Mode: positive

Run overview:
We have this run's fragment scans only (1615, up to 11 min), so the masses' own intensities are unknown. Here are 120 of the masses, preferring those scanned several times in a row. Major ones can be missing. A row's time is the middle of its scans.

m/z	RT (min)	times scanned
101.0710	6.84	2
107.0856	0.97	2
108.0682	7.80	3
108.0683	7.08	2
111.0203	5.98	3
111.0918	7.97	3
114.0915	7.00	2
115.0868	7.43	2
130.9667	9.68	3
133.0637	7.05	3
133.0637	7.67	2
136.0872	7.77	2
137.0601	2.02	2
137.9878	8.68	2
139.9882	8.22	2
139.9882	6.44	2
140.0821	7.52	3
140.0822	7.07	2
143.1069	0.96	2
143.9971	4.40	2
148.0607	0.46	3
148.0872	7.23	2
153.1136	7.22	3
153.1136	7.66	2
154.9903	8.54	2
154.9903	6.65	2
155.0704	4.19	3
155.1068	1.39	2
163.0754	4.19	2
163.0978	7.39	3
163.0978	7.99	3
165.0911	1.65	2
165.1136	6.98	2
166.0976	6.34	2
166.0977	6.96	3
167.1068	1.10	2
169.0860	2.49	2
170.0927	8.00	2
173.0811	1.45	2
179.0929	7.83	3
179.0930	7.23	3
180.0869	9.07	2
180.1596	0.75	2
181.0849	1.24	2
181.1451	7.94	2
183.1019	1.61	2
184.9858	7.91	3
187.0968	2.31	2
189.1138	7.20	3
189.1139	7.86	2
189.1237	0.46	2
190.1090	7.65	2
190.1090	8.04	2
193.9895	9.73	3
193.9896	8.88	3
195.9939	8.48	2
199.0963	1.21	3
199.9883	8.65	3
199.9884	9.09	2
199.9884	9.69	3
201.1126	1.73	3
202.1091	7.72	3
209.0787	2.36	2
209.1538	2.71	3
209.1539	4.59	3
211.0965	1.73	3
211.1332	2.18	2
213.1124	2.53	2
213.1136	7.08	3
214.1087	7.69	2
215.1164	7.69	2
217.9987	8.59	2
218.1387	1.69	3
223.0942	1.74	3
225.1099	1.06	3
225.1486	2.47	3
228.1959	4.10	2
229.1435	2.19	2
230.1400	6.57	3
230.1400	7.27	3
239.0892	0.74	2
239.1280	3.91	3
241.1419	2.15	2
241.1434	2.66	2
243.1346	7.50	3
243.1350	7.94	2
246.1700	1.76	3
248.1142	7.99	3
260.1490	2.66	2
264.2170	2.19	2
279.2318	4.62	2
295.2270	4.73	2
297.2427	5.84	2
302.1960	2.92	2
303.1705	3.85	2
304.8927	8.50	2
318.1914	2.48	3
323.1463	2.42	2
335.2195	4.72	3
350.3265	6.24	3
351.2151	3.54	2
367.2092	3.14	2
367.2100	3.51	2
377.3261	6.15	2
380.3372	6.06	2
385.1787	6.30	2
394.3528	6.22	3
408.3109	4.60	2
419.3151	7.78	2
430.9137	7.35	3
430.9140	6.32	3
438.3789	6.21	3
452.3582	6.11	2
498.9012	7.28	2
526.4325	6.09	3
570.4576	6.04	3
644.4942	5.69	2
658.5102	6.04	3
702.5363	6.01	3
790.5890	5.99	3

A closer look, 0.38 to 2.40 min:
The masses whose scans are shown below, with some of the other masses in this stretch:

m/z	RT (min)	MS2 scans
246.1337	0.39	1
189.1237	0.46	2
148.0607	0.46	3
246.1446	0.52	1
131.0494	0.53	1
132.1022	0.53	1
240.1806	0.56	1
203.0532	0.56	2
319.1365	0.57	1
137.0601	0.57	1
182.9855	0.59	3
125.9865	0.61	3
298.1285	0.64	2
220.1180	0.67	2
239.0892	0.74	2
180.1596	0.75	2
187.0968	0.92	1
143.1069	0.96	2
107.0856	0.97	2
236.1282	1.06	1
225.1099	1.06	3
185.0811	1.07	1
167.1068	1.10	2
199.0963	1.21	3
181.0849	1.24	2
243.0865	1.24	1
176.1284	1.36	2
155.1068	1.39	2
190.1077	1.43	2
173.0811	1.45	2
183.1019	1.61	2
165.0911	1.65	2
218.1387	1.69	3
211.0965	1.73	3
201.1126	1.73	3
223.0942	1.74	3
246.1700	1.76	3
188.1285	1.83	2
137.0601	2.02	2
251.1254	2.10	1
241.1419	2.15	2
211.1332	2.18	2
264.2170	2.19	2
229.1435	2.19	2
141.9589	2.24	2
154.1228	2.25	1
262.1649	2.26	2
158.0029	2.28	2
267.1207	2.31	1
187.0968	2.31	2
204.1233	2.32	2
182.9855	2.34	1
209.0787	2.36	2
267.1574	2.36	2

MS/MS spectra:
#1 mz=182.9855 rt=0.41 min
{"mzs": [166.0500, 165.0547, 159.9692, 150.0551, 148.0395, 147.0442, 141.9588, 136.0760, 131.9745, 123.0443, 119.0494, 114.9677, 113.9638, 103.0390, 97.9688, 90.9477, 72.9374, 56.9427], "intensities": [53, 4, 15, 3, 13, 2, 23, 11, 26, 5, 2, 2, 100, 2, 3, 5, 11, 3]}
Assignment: Reads as inorganic or metal-containing ion.

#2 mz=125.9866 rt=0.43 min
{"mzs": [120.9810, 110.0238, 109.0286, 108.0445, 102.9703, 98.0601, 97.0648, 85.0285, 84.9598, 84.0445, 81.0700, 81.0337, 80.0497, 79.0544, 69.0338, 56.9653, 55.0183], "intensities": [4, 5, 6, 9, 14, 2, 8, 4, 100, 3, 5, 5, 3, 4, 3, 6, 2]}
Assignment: Reads as calcium adduct ion (CaC3H4NO2+).

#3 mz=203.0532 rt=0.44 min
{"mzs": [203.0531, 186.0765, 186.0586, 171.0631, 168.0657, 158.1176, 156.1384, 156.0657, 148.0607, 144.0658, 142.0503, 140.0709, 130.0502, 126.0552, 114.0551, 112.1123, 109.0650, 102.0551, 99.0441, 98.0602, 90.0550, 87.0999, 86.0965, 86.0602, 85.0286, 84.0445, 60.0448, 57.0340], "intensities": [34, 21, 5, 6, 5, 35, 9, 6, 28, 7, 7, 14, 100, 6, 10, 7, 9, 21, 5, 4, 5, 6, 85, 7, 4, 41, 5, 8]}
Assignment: By mass alone: 130.0502 C5H8NO3+, 126.0552 C6H8NO2+, 84.0445 C4H6NO+, 60.0448 C2H6NO+, 57.0340 C3H5O+. Commonly read as 84.0445 (glutamate or glutamine fragment), though other structures fit.

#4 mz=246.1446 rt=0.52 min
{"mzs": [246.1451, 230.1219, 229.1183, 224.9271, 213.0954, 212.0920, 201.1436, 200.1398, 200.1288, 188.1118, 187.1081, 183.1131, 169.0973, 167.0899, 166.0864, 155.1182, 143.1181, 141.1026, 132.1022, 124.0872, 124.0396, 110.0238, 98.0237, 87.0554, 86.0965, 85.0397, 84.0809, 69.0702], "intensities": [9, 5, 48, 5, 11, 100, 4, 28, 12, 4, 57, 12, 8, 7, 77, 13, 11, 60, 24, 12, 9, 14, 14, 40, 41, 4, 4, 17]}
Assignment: Likely formula C10H19N3O4 ([M+H]+, ion C10H20N3O4+). Class: Carboxylic acids and derivatives.
Assigned peaks:
- 246.1451 precursor
- 229.1183 C10H17N2O4+ (NH3 lost)
- 200.1398 C9H18N3O2+ (CH2O2 lost)
- 187.1081 C8H15N2O3+ (C2H5NO lost)
- 183.1131 C9H15N2O2+ (CH5NO2 lost)
- 169.0973 C8H13N2O2+ (C2H7NO2 lost)
- 166.0864 C9H12NO2+
- 155.1182 C8H15N2O+ (C2H5NO3 lost)
- 143.1181 C7H15N2O+
- 141.1026 C7H13N2O+
- 132.1022 C6H14NO2+
- 124.0872 C6H10N3+
- 124.0396 C6H6NO2+
- 110.0238 C5H4NO2+
- 98.0237 C4H4NO2+
- 87.0554 C3H7N2O+
- 86.0965 C5H12N+
- 85.0397 C3H5N2O+
- 69.0702 C5H9+
Structure candidates for C10H19N3O4 [M+H]+, most likely first:
- Asparaginyl-Isoleucine, CCC(C)C(NC(=O)C(N)CC(N)=O)C(=O)O (0.18)
- Asn-Leu, CC(C)CC(NC(=O)C(N)CC(N)=O)C(=O)O (0.04)
- other (0.78)

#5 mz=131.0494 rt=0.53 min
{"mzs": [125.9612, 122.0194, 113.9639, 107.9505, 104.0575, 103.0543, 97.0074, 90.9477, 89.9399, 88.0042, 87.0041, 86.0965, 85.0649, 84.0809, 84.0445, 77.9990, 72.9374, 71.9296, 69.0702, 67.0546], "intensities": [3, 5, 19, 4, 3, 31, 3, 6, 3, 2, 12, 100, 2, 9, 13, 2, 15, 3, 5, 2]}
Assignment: Neutral losses: CO to 103.0543. By mass alone: 103.0543 C8H7+, 84.0809 C5H10N+.

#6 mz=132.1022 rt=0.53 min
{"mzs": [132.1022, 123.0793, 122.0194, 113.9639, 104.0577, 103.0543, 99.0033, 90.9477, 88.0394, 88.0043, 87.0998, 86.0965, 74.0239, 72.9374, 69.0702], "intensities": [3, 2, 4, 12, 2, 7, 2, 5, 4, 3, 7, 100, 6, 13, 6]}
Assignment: Likely formula C6H13NO2 ([M+H]+, ion C6H14NO2+). Class: Carboxylic acids and derivatives.
Assigned peaks:
- 132.1022 precursor
- 86.0965 C5H12N+ (CH2O2 lost)
- 74.0239 C2H4NO2+ (C4H10 lost)
- 69.0702 C5H9+ (CH5NO2 lost)
Structure candidates for C6H13NO2 [M+H]+, most likely first:
- Leucine, CC(C)CC(N)C(=O)O (0.11)
- Isoleucine, CCC(C)C(N)C(=O)O (0.11)
- Norleucine, CCCCC(N)C(=O)O (0.05)
- other (0.73)

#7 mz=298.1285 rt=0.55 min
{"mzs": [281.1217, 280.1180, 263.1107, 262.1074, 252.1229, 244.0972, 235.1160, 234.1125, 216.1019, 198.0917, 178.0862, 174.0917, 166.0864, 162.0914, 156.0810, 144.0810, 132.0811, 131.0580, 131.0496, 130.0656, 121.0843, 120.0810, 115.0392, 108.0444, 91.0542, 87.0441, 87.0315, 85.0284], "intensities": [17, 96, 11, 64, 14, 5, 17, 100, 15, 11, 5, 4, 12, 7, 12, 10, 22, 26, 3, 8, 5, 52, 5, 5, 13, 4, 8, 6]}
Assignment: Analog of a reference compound (O=CC(NC(Cc1ccccc1)C(=O)O)C(O)C(O)C(O)CO); mass difference -30.0106, -CH2O. 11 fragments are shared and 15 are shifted. Ion C14H20NO6+, neutral C14H19NO6. Treat the relationship as a lead only.
Assigned peaks:
- 280.1180 C14H18NO5+ (H2O lost)
- 262.1074 C14H16NO4+ (2 H2O lost)
- 252.1229 C13H18NO4+ (CH2O2 lost)
- 244.0972 C14H14NO3+ (3 H2O lost)
- 234.1125 C13H16NO3+ (CH2O2 + H2O lost)
- 216.1019 C13H14NO2+
- 198.0917 C13H12NO+
- 178.0862 C10H12NO2+
- 174.0917 C11H12NO+
- 166.0864 C9H12NO2+
- 162.0914 C10H12NO+
- 156.0810 C11H10N+
- 144.0810 C10H10N+
- 132.0811 C9H10N+
- 131.0496 C9H7O+
- 130.0656 C9H8N+
- 120.0810 C8H10N+
- 91.0542 C7H7+
- 87.0441 C4H7O2+
- 85.0284 C4H5O2+

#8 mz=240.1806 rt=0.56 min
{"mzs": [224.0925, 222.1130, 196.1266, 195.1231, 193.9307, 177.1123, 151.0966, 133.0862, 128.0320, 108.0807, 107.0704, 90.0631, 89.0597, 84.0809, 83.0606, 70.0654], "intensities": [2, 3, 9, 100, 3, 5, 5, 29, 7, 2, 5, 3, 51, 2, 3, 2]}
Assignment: [M+NH4]+ of C10H22O5, probably 3,6,9,12-Tetraoxatetradecan-1-ol, CCOCCOCCOCCOCCO. Class: Organooxygen compounds.
Assigned peaks:
- 195.1231 C8H19O5+ (C2H7N lost)
- 177.1123 C8H17O4+
- 151.0966 C6H15O4+ (piece *OCCOCCOCCO)
- 107.0704 C4H11O3+ (piece *OCCOCCO)
- 89.0597 C4H9O2+
Structure candidates for C10H22O5 [M+NH4]+, most likely first:
- 3,6,9,12-Tetraoxatetradecan-1-ol, CCOCCOCCOCCOCCO (0.72)
- other (0.28)

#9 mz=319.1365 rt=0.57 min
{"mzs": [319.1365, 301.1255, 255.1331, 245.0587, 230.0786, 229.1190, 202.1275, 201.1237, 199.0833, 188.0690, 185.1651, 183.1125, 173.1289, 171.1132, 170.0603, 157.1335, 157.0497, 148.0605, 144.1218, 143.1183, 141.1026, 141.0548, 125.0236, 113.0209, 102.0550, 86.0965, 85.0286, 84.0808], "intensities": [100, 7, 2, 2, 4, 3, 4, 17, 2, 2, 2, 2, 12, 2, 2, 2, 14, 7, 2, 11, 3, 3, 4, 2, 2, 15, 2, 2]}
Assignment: Neutral losses: H2O to 301.1255. By mass alone: 173.1289 C8H17N2O2+, 171.1132 C8H15N2O2+, 157.1335 C8H17N2O+, 148.0605 C5H10NO4+, 143.1183 C7H15N2O+, 141.1026 C7H13N2O+, 141.0548 C7H9O3+, 125.0236 C6H5O3+, 102.0550 C4H8NO2+, 86.0965 C5H12N+, 85.0286 C4H5O2+, 84.0808 C5H10N+. Commonly read as 86.0965 (leucine or isoleucine immonium), though other structures fit.

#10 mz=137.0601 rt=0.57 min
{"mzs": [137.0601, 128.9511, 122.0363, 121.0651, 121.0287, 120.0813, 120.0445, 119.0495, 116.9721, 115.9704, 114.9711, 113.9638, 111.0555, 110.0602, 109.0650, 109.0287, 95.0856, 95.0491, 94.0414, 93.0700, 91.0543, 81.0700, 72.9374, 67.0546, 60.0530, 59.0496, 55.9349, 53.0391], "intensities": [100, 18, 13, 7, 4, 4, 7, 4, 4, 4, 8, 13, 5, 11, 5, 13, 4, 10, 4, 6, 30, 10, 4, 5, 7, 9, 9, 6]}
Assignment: Neutral losses: C2H4 to 109.0287, C2H2O to 95.0491, CO2 to 93.0700, CH2O2 to 91.0543. By mass alone: 121.0651 C8H9O+, 109.0650 C7H9O+, 109.0287 C6H5O2+, 95.0491 C6H7O+, 93.0700 C7H9+, 91.0543 C7H7+, 81.0700 C6H9+, 67.0546 C5H7+, 59.0496 C3H7O+. Commonly read as 91.0543 (benzyl or tropylium), though other structures fit.

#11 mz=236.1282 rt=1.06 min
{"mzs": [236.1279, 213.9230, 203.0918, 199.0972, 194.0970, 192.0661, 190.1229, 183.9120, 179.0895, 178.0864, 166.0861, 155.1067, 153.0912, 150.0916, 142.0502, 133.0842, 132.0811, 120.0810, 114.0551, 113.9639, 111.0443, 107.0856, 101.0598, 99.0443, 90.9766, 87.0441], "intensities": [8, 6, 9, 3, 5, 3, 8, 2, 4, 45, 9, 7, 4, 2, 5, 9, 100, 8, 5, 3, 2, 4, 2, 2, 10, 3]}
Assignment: [M+H]+ of C13H17NO3; best candidate, uncertain: 2-(3-oxobutylamino)-3-phenylpropanoic acid, CC(=O)CCNC(Cc1ccccc1)C(=O)O. Class: Carboxylic acids and derivatives.
Assigned peaks:
- 236.1279 precursor
- 190.1229 C12H16NO+ (CH2O2 lost)
- 178.0864 C10H12NO2+ (C3H6O lost)
- 166.0861 C9H12NO2+ (C4H6O lost)
- 155.1067 C9H15O2+ (C4H3NO lost)
- 153.0912 C9H13O2+ (C4H5NO lost)
- 142.0502 C6H8NO3+ (C7H10 lost)
- 132.0811 C9H10N+
- 120.0810 C8H10N+
- 114.0551 C5H8NO2+
Structure candidates for C13H17NO3 [M+H]+, most likely first:
- 2-(3-oxobutylamino)-3-phenylpropanoic acid, CC(=O)CCNC(Cc1ccccc1)C(=O)O (0.53)
- other (0.47)

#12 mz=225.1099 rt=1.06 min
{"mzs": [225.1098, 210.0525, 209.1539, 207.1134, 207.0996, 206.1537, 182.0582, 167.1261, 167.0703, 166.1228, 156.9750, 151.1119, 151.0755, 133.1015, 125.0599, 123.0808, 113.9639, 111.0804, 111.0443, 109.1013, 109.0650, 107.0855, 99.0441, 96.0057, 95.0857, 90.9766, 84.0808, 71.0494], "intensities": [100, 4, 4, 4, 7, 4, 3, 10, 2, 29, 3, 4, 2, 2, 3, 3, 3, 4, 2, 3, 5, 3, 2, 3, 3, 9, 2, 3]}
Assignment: Likely formula C10H18O4 ([M+Na]+, ion C10H18NaO4+).

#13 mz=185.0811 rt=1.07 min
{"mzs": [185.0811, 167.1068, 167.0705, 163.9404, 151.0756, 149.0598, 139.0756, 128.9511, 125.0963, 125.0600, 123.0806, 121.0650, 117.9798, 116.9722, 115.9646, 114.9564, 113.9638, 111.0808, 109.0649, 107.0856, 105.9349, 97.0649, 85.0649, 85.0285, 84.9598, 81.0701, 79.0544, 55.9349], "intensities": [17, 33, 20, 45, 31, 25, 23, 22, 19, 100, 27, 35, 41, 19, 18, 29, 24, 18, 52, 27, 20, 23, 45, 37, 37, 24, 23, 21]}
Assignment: Likely formula C9H12O4 ([M+H]+, ion C9H13O4+).
Assigned peaks:
- 185.0811 precursor
- 167.0705 C9H11O3+ (H2O lost)
- 149.0598 C9H9O2+ (2 H2O lost)
- 139.0756 C8H11O2+ (CH2O2 lost)
- 125.0600 C7H9O2+ (C2H4O2 lost)
- 123.0806 C8H11O+ (CH2O3 lost)
- 121.0650 C8H9O+ (CH2O2 + H2O lost)
- 111.0808 C7H11O+ (C2H2O3 lost)
- 109.0649 C7H9O+ (C2H4O3 lost)
- 107.0856 C8H11+ (CH2O4 lost)
- 97.0649 C6H9O+ (C3H4O3 lost)
- 85.0649 C5H9O+
- 85.0285 C4H5O2+
- 81.0701 C6H9+
- 79.0544 C6H7+

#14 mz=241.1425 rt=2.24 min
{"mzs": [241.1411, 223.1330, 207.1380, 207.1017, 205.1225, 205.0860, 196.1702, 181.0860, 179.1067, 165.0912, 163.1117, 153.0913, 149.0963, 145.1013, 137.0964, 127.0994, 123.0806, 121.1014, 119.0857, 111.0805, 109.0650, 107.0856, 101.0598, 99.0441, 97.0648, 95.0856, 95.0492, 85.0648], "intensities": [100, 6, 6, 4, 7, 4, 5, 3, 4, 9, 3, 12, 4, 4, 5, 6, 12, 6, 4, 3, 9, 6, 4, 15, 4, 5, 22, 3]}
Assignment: Neutral losses: H2O to 223.1330, 2 H2O to 205.1225, C6H10O4 to 95.0856. By mass alone: 165.0912 C10H13O2+, 163.1117 C11H15O+, 153.0913 C9H13O2+, 149.0963 C10H13O+, 137.0964 C9H13O+, 123.0806 C8H11O+, 121.1014 C9H13+, 119.0857 C9H11+, 111.0805 C7H11O+, 109.0650 C7H9O+, 107.0856 C8H11+, 101.0598 C5H9O2+, 99.0441 C5H7O2+, 97.0648 C6H9O+, 95.0856 C7H11+, 95.0492 C6H7O+, 85.0648 C5H9O+.

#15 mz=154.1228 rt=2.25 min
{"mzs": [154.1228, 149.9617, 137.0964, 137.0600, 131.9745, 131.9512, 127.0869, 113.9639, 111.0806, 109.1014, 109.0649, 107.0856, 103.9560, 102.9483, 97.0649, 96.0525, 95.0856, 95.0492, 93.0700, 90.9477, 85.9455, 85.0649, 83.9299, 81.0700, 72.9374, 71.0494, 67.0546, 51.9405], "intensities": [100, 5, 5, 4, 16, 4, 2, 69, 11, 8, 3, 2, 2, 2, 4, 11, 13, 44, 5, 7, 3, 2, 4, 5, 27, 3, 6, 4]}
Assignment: Ion formula probably C9H16NO+.

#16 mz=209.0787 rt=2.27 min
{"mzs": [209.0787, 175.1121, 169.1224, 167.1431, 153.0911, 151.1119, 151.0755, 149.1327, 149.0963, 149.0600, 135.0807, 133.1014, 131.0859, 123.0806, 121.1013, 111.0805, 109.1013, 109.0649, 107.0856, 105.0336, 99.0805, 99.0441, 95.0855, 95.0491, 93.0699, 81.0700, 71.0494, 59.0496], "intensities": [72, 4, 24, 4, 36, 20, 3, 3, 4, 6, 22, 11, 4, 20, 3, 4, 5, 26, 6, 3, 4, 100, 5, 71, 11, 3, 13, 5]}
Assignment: By mass alone: 153.0911 C9H13O2+, 123.0806 C8H11O+, 109.1013 C8H13+, 109.0649 C7H9O+, 107.0856 C8H11+, 99.0441 C5H7O2+, 95.0855 C7H11+, 95.0491 C6H7O+, 93.0699 C7H9+, 71.0494 C4H7O+.

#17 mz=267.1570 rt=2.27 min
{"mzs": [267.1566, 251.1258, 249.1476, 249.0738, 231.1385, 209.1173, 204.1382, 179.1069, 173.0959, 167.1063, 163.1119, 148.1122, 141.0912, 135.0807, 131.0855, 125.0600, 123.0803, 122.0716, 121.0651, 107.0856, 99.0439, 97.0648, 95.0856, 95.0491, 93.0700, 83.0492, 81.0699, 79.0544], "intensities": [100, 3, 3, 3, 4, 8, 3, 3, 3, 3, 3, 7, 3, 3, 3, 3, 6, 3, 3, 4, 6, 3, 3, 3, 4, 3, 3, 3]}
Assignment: Ion formula probably C13H24NaO4+. The call may need more than this one scan.
Assigned peaks:
- 267.1566 precursor
- 251.1258 C12H20NaO4+ (CH4 lost)
- 179.1069 C11H15O2+
- 167.1063 C10H15O2+
- 163.1119 C11H15O+
- 141.0912 C8H13O2+
- 135.0807 C9H11O+
- 131.0855 C10H11+
- 125.0600 C7H9O2+
- 123.0803 C8H11O+
- 121.0651 C8H9O+
- 107.0856 C8H11+
- 99.0439 C5H7O2+
- 97.0648 C6H9O+
- 95.0856 C7H11+
- 95.0491 C6H7O+
- 93.0700 C7H9+
- 83.0492 C5H7O+
- 81.0699 C6H9+
- 79.0544 C6H7+

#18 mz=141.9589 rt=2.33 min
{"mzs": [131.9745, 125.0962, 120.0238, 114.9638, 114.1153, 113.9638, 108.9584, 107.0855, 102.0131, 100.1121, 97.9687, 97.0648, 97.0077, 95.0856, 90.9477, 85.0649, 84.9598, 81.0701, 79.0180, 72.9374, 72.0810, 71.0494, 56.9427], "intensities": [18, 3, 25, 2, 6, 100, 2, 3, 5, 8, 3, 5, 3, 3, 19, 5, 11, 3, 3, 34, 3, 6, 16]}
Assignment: Reads as inorganic or metal-containing ion.

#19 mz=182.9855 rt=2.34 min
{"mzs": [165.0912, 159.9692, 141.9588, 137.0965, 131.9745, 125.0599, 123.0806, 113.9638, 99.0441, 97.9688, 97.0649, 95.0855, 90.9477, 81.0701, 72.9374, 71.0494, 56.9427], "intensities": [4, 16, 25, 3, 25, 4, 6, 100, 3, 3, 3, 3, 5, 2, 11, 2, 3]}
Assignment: Reads as inorganic or metal-containing ion.

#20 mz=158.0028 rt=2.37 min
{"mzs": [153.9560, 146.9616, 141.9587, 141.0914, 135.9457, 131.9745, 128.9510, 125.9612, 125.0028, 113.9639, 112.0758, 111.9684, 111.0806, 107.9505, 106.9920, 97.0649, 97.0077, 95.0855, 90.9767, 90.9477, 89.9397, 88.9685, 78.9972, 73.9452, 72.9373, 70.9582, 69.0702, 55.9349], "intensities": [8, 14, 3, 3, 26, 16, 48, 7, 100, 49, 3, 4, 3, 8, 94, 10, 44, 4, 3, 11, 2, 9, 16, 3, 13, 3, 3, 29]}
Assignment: Reads as iron adduct ion (FeC5H10O2+).

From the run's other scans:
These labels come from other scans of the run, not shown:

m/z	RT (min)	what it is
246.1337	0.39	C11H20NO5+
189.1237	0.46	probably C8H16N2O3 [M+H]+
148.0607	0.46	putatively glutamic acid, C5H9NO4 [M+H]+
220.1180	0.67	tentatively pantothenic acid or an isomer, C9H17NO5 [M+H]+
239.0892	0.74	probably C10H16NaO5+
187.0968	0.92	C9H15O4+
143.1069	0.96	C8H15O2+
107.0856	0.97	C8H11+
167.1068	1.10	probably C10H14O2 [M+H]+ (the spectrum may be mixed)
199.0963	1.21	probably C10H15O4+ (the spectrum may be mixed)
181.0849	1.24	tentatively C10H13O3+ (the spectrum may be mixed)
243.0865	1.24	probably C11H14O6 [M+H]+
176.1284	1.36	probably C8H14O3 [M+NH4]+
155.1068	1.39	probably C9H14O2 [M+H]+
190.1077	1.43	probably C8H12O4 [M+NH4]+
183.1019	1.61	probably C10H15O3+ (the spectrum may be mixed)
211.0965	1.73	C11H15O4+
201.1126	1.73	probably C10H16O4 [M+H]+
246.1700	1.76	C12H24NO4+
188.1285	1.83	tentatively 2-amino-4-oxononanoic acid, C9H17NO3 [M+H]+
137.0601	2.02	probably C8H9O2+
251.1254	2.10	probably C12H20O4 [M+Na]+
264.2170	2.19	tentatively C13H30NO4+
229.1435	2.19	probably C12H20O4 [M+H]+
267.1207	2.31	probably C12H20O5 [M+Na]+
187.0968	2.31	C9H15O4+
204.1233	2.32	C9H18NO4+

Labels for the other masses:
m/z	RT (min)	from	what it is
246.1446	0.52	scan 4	probably C10H19N3O4 [M+H]+
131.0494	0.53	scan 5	no label
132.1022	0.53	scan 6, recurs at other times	probably C6H13NO2 [M+H]+ (perhaps background, or a peak's tail)
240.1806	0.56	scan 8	likely 3,6,9,12-Tetraoxatetradecan-1-ol, C10H22O5 [M+NH4]+, usually a lab contaminant
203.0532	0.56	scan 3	no label
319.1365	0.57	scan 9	no label
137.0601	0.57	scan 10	no label
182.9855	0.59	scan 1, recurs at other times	probably an inorganic or metal-containing ion (perhaps background, or a peak's tail)
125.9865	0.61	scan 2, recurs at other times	probably a calcium adduct ion (perhaps background, or a peak's tail)
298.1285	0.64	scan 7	C14H20NO6+
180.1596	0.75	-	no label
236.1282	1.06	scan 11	tentatively 2-(3-oxobutylamino)-3-phenylpropanoic acid, C13H17NO3 [M+H]+
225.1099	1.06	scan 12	probably C10H18O4 [M+Na]+
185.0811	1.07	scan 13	probably C9H12O4 [M+H]+
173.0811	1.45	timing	probably [M+H]+ of the molecule that gives 190.1077 (C8H12O4)
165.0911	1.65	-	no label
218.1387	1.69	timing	probably [M+NH4]+ of the molecule that gives 201.1126 (C10H16O4)
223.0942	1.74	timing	probably [M+Na]+ of the molecule that gives 201.1126 (C10H16O4)
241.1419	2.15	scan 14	no label
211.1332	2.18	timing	probably [M+H-H2O]+ of the molecule that gives 229.1435 (C12H20O4)
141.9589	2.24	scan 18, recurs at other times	probably an inorganic or metal-containing ion (perhaps background, or a peak's tail)
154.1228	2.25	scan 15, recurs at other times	tentatively C9H16NO+ (perhaps background, or a peak's tail)
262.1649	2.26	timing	probably [M+NH4]+ of the molecule that gives 267.1207 (C12H20O5)
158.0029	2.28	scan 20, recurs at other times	probably an iron adduct ion (perhaps background, or a peak's tail)
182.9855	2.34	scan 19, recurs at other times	probably an inorganic or metal-containing ion (perhaps background, or a peak's tail)
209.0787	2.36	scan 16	no label
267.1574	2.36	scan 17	tentatively C13H24NaO4+

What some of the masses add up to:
- At 1.43 min, 2 masses probably come from one molecule, C8H12O4: 190.1077 [M+NH4]+ and 173.0811 [M+H]+.
- At 1.73 min, 3 masses probably come from one molecule, C10H16O4: 201.1126 [M+H]+, 223.0942 [M+Na]+ and 218.1387 [M+NH4]+.
- At 2.19 min, 2 masses probably come from one molecule, C12H20O4: 229.1435 [M+H]+ and 211.1332 [M+H-H2O]+.
- At 2.31 min, 2 masses probably come from one molecule, C12H20O5: 267.1207 [M+Na]+ and 262.1649 [M+NH4]+.